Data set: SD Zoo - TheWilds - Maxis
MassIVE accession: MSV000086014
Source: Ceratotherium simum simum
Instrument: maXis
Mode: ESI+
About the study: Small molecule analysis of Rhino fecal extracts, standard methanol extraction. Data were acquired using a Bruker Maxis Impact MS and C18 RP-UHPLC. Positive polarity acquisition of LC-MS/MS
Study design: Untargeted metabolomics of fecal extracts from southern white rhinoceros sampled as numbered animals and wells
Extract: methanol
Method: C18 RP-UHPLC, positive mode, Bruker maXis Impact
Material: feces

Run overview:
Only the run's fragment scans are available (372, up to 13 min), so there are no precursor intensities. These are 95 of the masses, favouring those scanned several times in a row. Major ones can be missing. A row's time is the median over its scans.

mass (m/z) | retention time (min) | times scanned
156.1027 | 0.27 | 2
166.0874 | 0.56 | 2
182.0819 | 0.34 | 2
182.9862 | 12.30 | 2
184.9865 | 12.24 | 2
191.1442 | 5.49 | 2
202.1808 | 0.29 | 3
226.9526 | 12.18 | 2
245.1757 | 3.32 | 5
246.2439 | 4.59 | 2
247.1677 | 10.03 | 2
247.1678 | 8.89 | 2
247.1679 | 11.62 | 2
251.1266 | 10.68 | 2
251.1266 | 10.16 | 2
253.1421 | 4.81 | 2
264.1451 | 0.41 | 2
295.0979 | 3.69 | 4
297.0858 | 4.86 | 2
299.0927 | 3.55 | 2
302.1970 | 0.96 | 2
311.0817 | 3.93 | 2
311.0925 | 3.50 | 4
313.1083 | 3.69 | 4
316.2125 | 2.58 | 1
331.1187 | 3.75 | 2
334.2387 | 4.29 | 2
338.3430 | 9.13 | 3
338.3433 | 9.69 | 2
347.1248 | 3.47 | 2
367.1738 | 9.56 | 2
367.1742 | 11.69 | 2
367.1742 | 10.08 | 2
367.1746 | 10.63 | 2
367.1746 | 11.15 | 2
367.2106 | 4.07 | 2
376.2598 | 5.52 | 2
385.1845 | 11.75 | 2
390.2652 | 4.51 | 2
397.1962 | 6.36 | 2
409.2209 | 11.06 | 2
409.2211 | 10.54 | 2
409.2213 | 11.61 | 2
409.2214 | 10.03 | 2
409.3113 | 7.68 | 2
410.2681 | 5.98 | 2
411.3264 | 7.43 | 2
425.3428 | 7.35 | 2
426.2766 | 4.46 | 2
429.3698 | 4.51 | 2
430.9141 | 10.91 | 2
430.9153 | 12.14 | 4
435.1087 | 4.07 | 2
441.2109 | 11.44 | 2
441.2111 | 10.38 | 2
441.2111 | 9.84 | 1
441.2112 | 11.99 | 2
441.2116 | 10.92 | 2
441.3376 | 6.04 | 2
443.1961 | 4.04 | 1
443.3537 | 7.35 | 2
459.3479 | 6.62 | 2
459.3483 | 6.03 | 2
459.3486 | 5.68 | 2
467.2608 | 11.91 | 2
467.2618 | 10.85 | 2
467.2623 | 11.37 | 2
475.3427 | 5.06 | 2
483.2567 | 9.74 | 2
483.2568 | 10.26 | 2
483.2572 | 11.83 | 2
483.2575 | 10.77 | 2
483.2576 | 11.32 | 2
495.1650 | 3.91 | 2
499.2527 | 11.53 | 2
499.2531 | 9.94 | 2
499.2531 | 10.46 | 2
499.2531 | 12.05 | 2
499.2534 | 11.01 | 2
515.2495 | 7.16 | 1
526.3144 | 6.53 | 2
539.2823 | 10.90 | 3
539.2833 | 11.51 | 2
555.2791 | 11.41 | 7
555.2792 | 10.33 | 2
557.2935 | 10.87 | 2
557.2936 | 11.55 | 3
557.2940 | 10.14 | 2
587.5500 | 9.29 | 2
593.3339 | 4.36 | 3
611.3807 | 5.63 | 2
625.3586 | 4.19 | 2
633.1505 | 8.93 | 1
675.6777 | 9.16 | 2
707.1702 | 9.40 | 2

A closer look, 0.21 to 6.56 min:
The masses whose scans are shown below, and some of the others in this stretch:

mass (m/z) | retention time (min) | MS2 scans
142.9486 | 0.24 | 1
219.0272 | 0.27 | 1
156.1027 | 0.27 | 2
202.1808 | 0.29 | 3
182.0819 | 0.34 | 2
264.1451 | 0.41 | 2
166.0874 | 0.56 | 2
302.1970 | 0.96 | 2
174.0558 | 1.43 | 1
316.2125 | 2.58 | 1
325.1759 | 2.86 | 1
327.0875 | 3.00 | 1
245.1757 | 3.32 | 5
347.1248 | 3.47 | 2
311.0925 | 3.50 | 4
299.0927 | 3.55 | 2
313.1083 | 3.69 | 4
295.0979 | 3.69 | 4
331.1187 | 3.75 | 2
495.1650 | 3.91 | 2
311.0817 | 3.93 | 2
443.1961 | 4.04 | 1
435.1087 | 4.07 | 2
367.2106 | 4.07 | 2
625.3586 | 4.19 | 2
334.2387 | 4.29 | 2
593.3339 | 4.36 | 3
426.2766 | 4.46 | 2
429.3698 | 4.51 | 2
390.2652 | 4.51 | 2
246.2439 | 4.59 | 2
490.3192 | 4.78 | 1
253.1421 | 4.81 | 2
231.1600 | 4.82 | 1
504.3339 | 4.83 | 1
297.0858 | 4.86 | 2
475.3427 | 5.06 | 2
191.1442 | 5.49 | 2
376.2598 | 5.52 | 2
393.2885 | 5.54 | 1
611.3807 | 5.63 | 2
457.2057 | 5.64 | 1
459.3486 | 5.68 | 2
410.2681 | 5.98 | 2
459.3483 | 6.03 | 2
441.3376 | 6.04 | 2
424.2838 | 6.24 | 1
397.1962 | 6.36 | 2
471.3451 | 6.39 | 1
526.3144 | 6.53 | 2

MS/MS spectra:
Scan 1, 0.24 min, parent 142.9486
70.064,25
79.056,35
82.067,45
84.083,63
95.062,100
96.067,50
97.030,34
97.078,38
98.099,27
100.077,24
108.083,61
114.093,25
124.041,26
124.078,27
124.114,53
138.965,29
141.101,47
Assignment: No confident formula. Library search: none.

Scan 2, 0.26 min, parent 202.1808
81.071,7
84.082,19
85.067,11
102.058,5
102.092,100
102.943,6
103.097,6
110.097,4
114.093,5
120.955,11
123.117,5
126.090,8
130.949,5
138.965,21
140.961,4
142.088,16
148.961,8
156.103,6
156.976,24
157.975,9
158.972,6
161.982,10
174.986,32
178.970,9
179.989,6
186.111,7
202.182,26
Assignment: [M+H]+ of C11H23NO2; best candidate, uncertain: 4-Hydroxy-1-(2-hydroxyethyl)-2,2,6,6-tetramethylpiperidine, CC1(C)CC(O)CC(C)(C)N1CCO.
Structure candidates for C11H23NO2 [M+H]+, most likely first:
4-Hydroxy-1-(2-hydroxyethyl)-2,2,6,6-tetramethylpiperidine, CC1(C)CC(O)CC(C)(C)N1CCO, p=0.51
1-(2-hydroxyethyl)-2,2,5,5-tetramethylpiperidin-4-ol, CC1(C)CN(CCO)C(C)(C)CC1O, p=0.03
none of these, p=0.46
Peaks:
202.182 = precursor
123.117 = C9H15+
114.093 = C6H12NO+ (C5H12O lost)
110.097 = C7H12N+
102.092 = C5H12NO+
85.067 = C5H9O+
84.082 = C5H10N+
81.071 = C6H9+

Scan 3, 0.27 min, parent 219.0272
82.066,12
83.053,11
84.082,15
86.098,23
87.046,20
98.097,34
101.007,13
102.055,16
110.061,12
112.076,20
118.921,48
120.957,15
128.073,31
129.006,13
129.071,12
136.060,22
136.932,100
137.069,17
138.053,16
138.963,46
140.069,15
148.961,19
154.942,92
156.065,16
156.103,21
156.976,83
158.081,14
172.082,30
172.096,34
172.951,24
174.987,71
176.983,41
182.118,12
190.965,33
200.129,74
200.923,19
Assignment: Likely inorganic or metal-containing ion. This scan alone may not settle the call.

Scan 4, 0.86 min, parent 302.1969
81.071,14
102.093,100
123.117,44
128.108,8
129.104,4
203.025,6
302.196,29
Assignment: [M+H]+ of C15H27NO5; best candidate, uncertain: CC1(C)CC(OC(=O)CCC(=O)O)CC(C)(C)N1CCO.
Structure candidates for C15H27NO5 [M+H]+, most likely first:
CC1(C)CC(OC(=O)CCC(=O)O)CC(C)(C)N1CCO, p=0.64
CC1(C)CC(O)CC(C)(C)N1CCOC(=O)CCC(=O)O, p=0.05
CCON1C(C)(C)CC(OC(=O)CCC(=O)O)CC1(C)C, p=0.04
CC(O)N1C(C)(C)CC(OC(=O)CCC(=O)O)CC1(C)C, p=0.03
none of these, p=0.24
Peaks:
302.196 = precursor
128.108 = C7H14NO+
123.117 = C9H15+
102.093 = C5H12NO+
81.071 = C6H9+

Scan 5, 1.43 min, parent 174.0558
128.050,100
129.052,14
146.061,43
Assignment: [M+H]+ of C10H7NO2; best candidate, uncertain: 2-quinolinecarboxylic acid, O=C(O)c1ccc2ccccc2n1.
Structure candidates for C10H7NO2 [M+H]+, most likely first:
2-quinolinecarboxylic acid, O=C(O)c1ccc2ccccc2n1, p=0.64
none of these, p=0.36
Peaks:
146.061 = C9H8NO+ (CO lost)
128.050 = C9H6N+ (CH2O2 lost)

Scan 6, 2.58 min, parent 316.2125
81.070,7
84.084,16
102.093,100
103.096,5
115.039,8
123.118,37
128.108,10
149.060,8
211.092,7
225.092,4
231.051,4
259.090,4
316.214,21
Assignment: Ion C16H30NO5+, likely [M+H]+ of C16H29NO5; structure open. Class: Fatty Acyls.
Structure candidates for C16H29NO5 [M+H]+, most likely first:
COC(=O)CCC(=O)OCCN1C(C)(C)CC(O)CC1(C)C, p=0.11
CC1(C)CC(OC(=O)CCCC(=O)O)CC(C)(C)N1CCO (in silico), p=0.03
COC(=O)CCC(=O)OC1CC(C)(C)N(CCO)C(C)(C)C1 (in silico), p=0.03
none of these, p=0.83
Peaks:
316.214 = precursor
149.060 = C9H9O2+
128.108 = C7H14NO+
123.118 = C9H15+
115.039 = C5H7O3+
102.093 = C5H12NO+
81.070 = C6H9+

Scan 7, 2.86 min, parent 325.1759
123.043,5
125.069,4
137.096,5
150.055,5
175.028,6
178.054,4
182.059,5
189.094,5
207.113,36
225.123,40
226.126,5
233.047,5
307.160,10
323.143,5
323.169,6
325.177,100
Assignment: Best ion formula, uncertain: C16H25N2O5+. This scan alone may not settle the call.
Peaks:
325.177 = precursor
225.123 = C11H17N2O3+
207.113 = C11H15N2O2+
189.094 = C12H13O2+
150.055 = C8H8NO2+
137.096 = C9H13O+

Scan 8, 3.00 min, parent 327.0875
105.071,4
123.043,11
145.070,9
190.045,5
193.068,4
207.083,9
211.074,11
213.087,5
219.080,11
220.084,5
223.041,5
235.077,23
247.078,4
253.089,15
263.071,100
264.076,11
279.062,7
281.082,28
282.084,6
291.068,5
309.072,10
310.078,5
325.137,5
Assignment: Composition C18H15O6+; not identified further. This scan alone may not settle the call.
Peaks:
291.068 = C18H11O4+ (2 H2O lost)
281.082 = C17H13O4+ (CH2O2 lost)
263.071 = C17H11O3+ (CH2O2 + H2O lost)
253.089 = C16H13O3+ (C2H2O3 lost)
247.078 = C17H11O2+ (CH4O4 lost)
235.077 = C16H11O2+ (C2H4O4 lost)
207.083 = C15H11O+
105.071 = C8H9+

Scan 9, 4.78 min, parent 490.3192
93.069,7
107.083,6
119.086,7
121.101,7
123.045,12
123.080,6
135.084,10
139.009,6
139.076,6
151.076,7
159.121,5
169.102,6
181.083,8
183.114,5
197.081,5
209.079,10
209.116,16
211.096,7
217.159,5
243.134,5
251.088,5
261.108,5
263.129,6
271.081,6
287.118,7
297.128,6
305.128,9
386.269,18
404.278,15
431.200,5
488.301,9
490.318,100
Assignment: Best ion formula, uncertain: C28H44NO6+. This scan alone may not settle the call.
Peaks:
490.318 = precursor
263.129 = C15H19O4+
251.088 = C20H11+
217.159 = C15H21O+
211.096 = C11H15O4+
197.081 = C10H13O4+
169.102 = C13H13+
151.076 = C9H11O2+
139.076 = C8H11O2+
123.080 = C8H11O+
121.101 = C9H13+
119.086 = C9H11+
93.069 = C7H9+

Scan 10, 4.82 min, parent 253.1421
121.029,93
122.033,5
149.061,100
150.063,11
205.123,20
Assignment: Composition C12H22NaO4+; not identified further. Another ion of the same compound would help confirm this.

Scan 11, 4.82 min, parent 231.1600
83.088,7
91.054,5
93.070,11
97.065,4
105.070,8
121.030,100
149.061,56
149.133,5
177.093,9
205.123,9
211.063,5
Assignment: Composition C12H23O4+; not identified further. Much of the strong signal is not assigned to this ion.

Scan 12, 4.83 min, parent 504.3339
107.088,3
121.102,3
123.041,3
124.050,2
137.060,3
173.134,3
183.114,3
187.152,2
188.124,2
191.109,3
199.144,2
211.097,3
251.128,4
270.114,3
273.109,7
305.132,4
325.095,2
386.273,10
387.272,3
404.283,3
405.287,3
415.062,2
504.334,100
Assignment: Best ion formula, uncertain: C29H46NO6+. This scan alone may not settle the call.
Peaks:
504.334 = precursor
404.283 = C24H38NO4+
387.272 = C28H35O+
386.273 = C24H36NO3+
270.114 = C16H16NO3+
251.128 = C14H19O4+
211.097 = C11H15O4+
191.109 = C12H15O2+
173.134 = C13H17+
137.060 = C8H9O2+
121.102 = C9H13+
107.088 = C8H11+

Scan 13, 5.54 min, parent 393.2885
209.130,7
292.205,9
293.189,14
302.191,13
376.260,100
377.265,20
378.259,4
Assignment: [M+NH4]+ of C21H33N3O3; best candidate, uncertain: CC(C)(C)C(=O)Nc1cc(NC(=O)C(C)(C)C)cc(NC(=O)C(C)(C)C)c1. Class: Benzene and substituted derivatives.
Structure candidates for C21H33N3O3 [M+NH4]+, most likely first:
CC(C)(C)C(=O)Nc1cc(NC(=O)C(C)(C)C)cc(NC(=O)C(C)(C)C)c1, p=0.66
N-[3,5-bis(2-methylbutanoylamino)phenyl]-2-methylbutanamide, CCC(C)C(=O)Nc1cc(NC(=O)C(C)CC)cc(NC(=O)C(C)CC)c1, p=0.05
none of these, p=0.29
Peaks:
376.260 = C21H34N3O3+ (NH3 lost)
293.189 = C16H25N2O3+
292.205 = C16H26N3O2+
209.130 = C11H17N2O2+

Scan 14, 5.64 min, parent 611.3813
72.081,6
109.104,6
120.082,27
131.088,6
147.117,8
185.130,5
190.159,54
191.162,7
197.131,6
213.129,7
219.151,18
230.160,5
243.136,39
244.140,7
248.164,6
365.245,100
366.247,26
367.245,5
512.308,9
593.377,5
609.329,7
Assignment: By mass alone: 120.082 C8H10N+, 72.081 C4H10N+. Commonly read as 120.082 (phenylalanine immonium), though other structures fit. No confident formula. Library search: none.

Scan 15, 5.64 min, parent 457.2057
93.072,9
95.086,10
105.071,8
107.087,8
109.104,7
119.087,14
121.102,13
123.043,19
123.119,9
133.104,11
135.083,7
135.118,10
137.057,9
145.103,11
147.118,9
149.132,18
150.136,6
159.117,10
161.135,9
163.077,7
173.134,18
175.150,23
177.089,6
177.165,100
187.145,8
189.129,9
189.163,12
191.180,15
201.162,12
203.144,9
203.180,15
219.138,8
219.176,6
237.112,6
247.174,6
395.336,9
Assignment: By mass alone: 173.134 C13H17+, 147.118 C11H15+, 145.103 C11H13+, 135.118 C10H15+, 123.119 C9H15+, 119.087 C9H11+, 107.087 C8H11+, 105.071 C8H9+, 95.086 C7H11+, 93.072 C7H9+. No confident formula. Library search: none.

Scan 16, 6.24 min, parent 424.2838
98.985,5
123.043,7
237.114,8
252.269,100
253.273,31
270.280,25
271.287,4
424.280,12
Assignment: Ion C20H43NO6P+, likely [M+H]+ of C20H42NO6P; structure open. Class: Glycerophospholipids.
Peaks:
270.280 = C17H36NO+
252.269 = C17H34N+
98.985 = H4O4P+

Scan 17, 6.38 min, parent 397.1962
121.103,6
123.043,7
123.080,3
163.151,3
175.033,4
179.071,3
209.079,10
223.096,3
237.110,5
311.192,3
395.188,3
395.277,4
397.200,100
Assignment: Best ion formula, uncertain: C22H30NaO5+. This scan alone may not settle the call.
Peaks:
397.200 = precursor
223.096 = C10H16NaO4+
209.079 = C9H14NaO4+
179.071 = C10H11O3+
163.151 = C12H19+
121.103 = C9H13+

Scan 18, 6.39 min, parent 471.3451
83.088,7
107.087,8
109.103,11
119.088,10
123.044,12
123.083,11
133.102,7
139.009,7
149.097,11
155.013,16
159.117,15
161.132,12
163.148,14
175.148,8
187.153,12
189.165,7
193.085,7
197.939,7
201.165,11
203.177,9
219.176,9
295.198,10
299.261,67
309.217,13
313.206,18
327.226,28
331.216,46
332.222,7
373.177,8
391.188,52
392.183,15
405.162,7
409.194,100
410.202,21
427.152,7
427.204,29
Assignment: Best ion formula, uncertain: C30H47O4+. This scan alone may not settle the call. Much of the strong signal is not assigned to this ion.

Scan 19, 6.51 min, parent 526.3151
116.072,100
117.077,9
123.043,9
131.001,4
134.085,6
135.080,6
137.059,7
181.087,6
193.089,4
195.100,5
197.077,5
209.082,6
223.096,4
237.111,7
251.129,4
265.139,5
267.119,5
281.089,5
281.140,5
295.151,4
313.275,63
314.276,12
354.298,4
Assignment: Tentatively the lipid LPS 18:0 (C24H48NO9P, [M+H]+).
Peaks:
313.275 = C19H37O3+
281.140 = C15H21O5+
251.129 = C14H19O4+
209.082 = C11H13O4+
181.087 = C10H13O3+
135.080 = C9H11O+
116.072 = C5H10NO2+

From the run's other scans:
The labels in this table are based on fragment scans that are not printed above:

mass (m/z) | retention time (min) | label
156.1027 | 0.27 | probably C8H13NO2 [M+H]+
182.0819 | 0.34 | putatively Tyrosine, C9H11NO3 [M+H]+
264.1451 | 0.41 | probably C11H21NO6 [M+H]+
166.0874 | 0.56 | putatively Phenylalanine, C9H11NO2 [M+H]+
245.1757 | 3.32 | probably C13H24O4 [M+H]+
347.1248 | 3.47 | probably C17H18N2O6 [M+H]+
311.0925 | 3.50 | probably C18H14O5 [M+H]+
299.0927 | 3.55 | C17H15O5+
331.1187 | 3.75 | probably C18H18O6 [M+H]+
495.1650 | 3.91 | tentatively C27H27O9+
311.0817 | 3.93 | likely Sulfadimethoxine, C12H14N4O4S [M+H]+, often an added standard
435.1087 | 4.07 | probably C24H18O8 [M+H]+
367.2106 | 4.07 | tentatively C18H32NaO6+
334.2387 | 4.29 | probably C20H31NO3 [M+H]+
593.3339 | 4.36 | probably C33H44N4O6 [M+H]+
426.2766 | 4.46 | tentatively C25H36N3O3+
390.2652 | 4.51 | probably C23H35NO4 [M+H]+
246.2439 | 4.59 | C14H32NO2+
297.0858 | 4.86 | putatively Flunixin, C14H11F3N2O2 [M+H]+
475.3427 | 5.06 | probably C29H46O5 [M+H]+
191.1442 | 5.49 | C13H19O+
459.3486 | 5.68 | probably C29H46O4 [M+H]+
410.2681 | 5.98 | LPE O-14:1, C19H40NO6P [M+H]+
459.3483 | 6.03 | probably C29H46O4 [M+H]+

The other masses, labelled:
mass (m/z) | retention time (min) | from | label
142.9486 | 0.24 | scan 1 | unknown
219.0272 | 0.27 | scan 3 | probably an inorganic or metal-containing ion
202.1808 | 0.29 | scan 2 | tentatively 4-Hydroxy-1-(2-hydroxyethyl)-2,2,6,6-tetramethylpiperidine, C11H23NO2 [M+H]+, usually a lab contaminant
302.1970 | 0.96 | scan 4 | tentatively CC1(C)CC(OC(=O)CCC(=O)O)CC(C)(C)N1CCO, C15H27NO5 [M+H]+, usually a lab contaminant
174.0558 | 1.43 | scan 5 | tentatively 2-quinolinecarboxylic acid, C10H7NO2 [M+H]+
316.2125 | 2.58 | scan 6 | probably C16H29NO5 [M+H]+
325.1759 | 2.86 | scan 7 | tentatively C16H25N2O5+
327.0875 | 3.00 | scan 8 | probably C18H15O6+
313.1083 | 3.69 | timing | probably [M+H-H2O]+ of the molecule that gives 331.1187 (C18H18O6)
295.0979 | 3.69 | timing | probably [M+H-2H2O]+ of the molecule that gives 331.1187 (C18H18O6)
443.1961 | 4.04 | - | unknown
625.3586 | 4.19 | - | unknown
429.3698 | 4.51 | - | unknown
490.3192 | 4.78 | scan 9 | tentatively C28H44NO6+
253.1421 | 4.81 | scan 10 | probably C12H22NaO4+
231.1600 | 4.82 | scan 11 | probably C12H23O4+ (the spectrum may be mixed)
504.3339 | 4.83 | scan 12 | tentatively C29H46NO6+
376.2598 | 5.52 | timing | probably [M+H]+ of the molecule that gives 393.2885 (C21H33N3O3), usually a lab contaminant
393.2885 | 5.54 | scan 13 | tentatively CC(C)(C)C(=O)Nc1cc(NC(=O)C(C)(C)C)cc(NC(=O)C(C)(C)C)c1, C21H33N3O3 [M+NH4]+, usually a lab contaminant
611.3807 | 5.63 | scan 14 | unknown
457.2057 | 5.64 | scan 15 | unknown
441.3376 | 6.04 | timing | probably [M+H-H2O]+ of the molecule that gives 459.3483 (C29H46O4)
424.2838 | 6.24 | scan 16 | probably C20H42NO6P [M+H]+
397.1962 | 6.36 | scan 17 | tentatively C22H30NaO5+
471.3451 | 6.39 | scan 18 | tentatively C30H47O4+ (the spectrum may be mixed)
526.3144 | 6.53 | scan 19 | tentatively LPS 18:0, C24H48NO9P [M+H]+

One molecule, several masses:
- At 3.75 min, 3 masses probably come from one molecule, C18H18O6: 331.1187 [M+H]+, 313.1083 [M+H-H2O]+ and 295.0979 [M+H-2H2O]+.
- At 5.54 min, 2 masses probably come from one molecule, tentatively CC(C)(C)C(=O)Nc1cc(NC(=O)C(C)(C)C)cc(NC(=O)C(C)(C)C)c1 (C21H33N3O3), usually a lab contaminant: 393.2885 [M+NH4]+ and 376.2598 [M+H]+.
- At 6.03 min, 2 masses probably come from one molecule, C29H46O4: 459.3483 [M+H]+ and 441.3376 [M+H-H2O]+.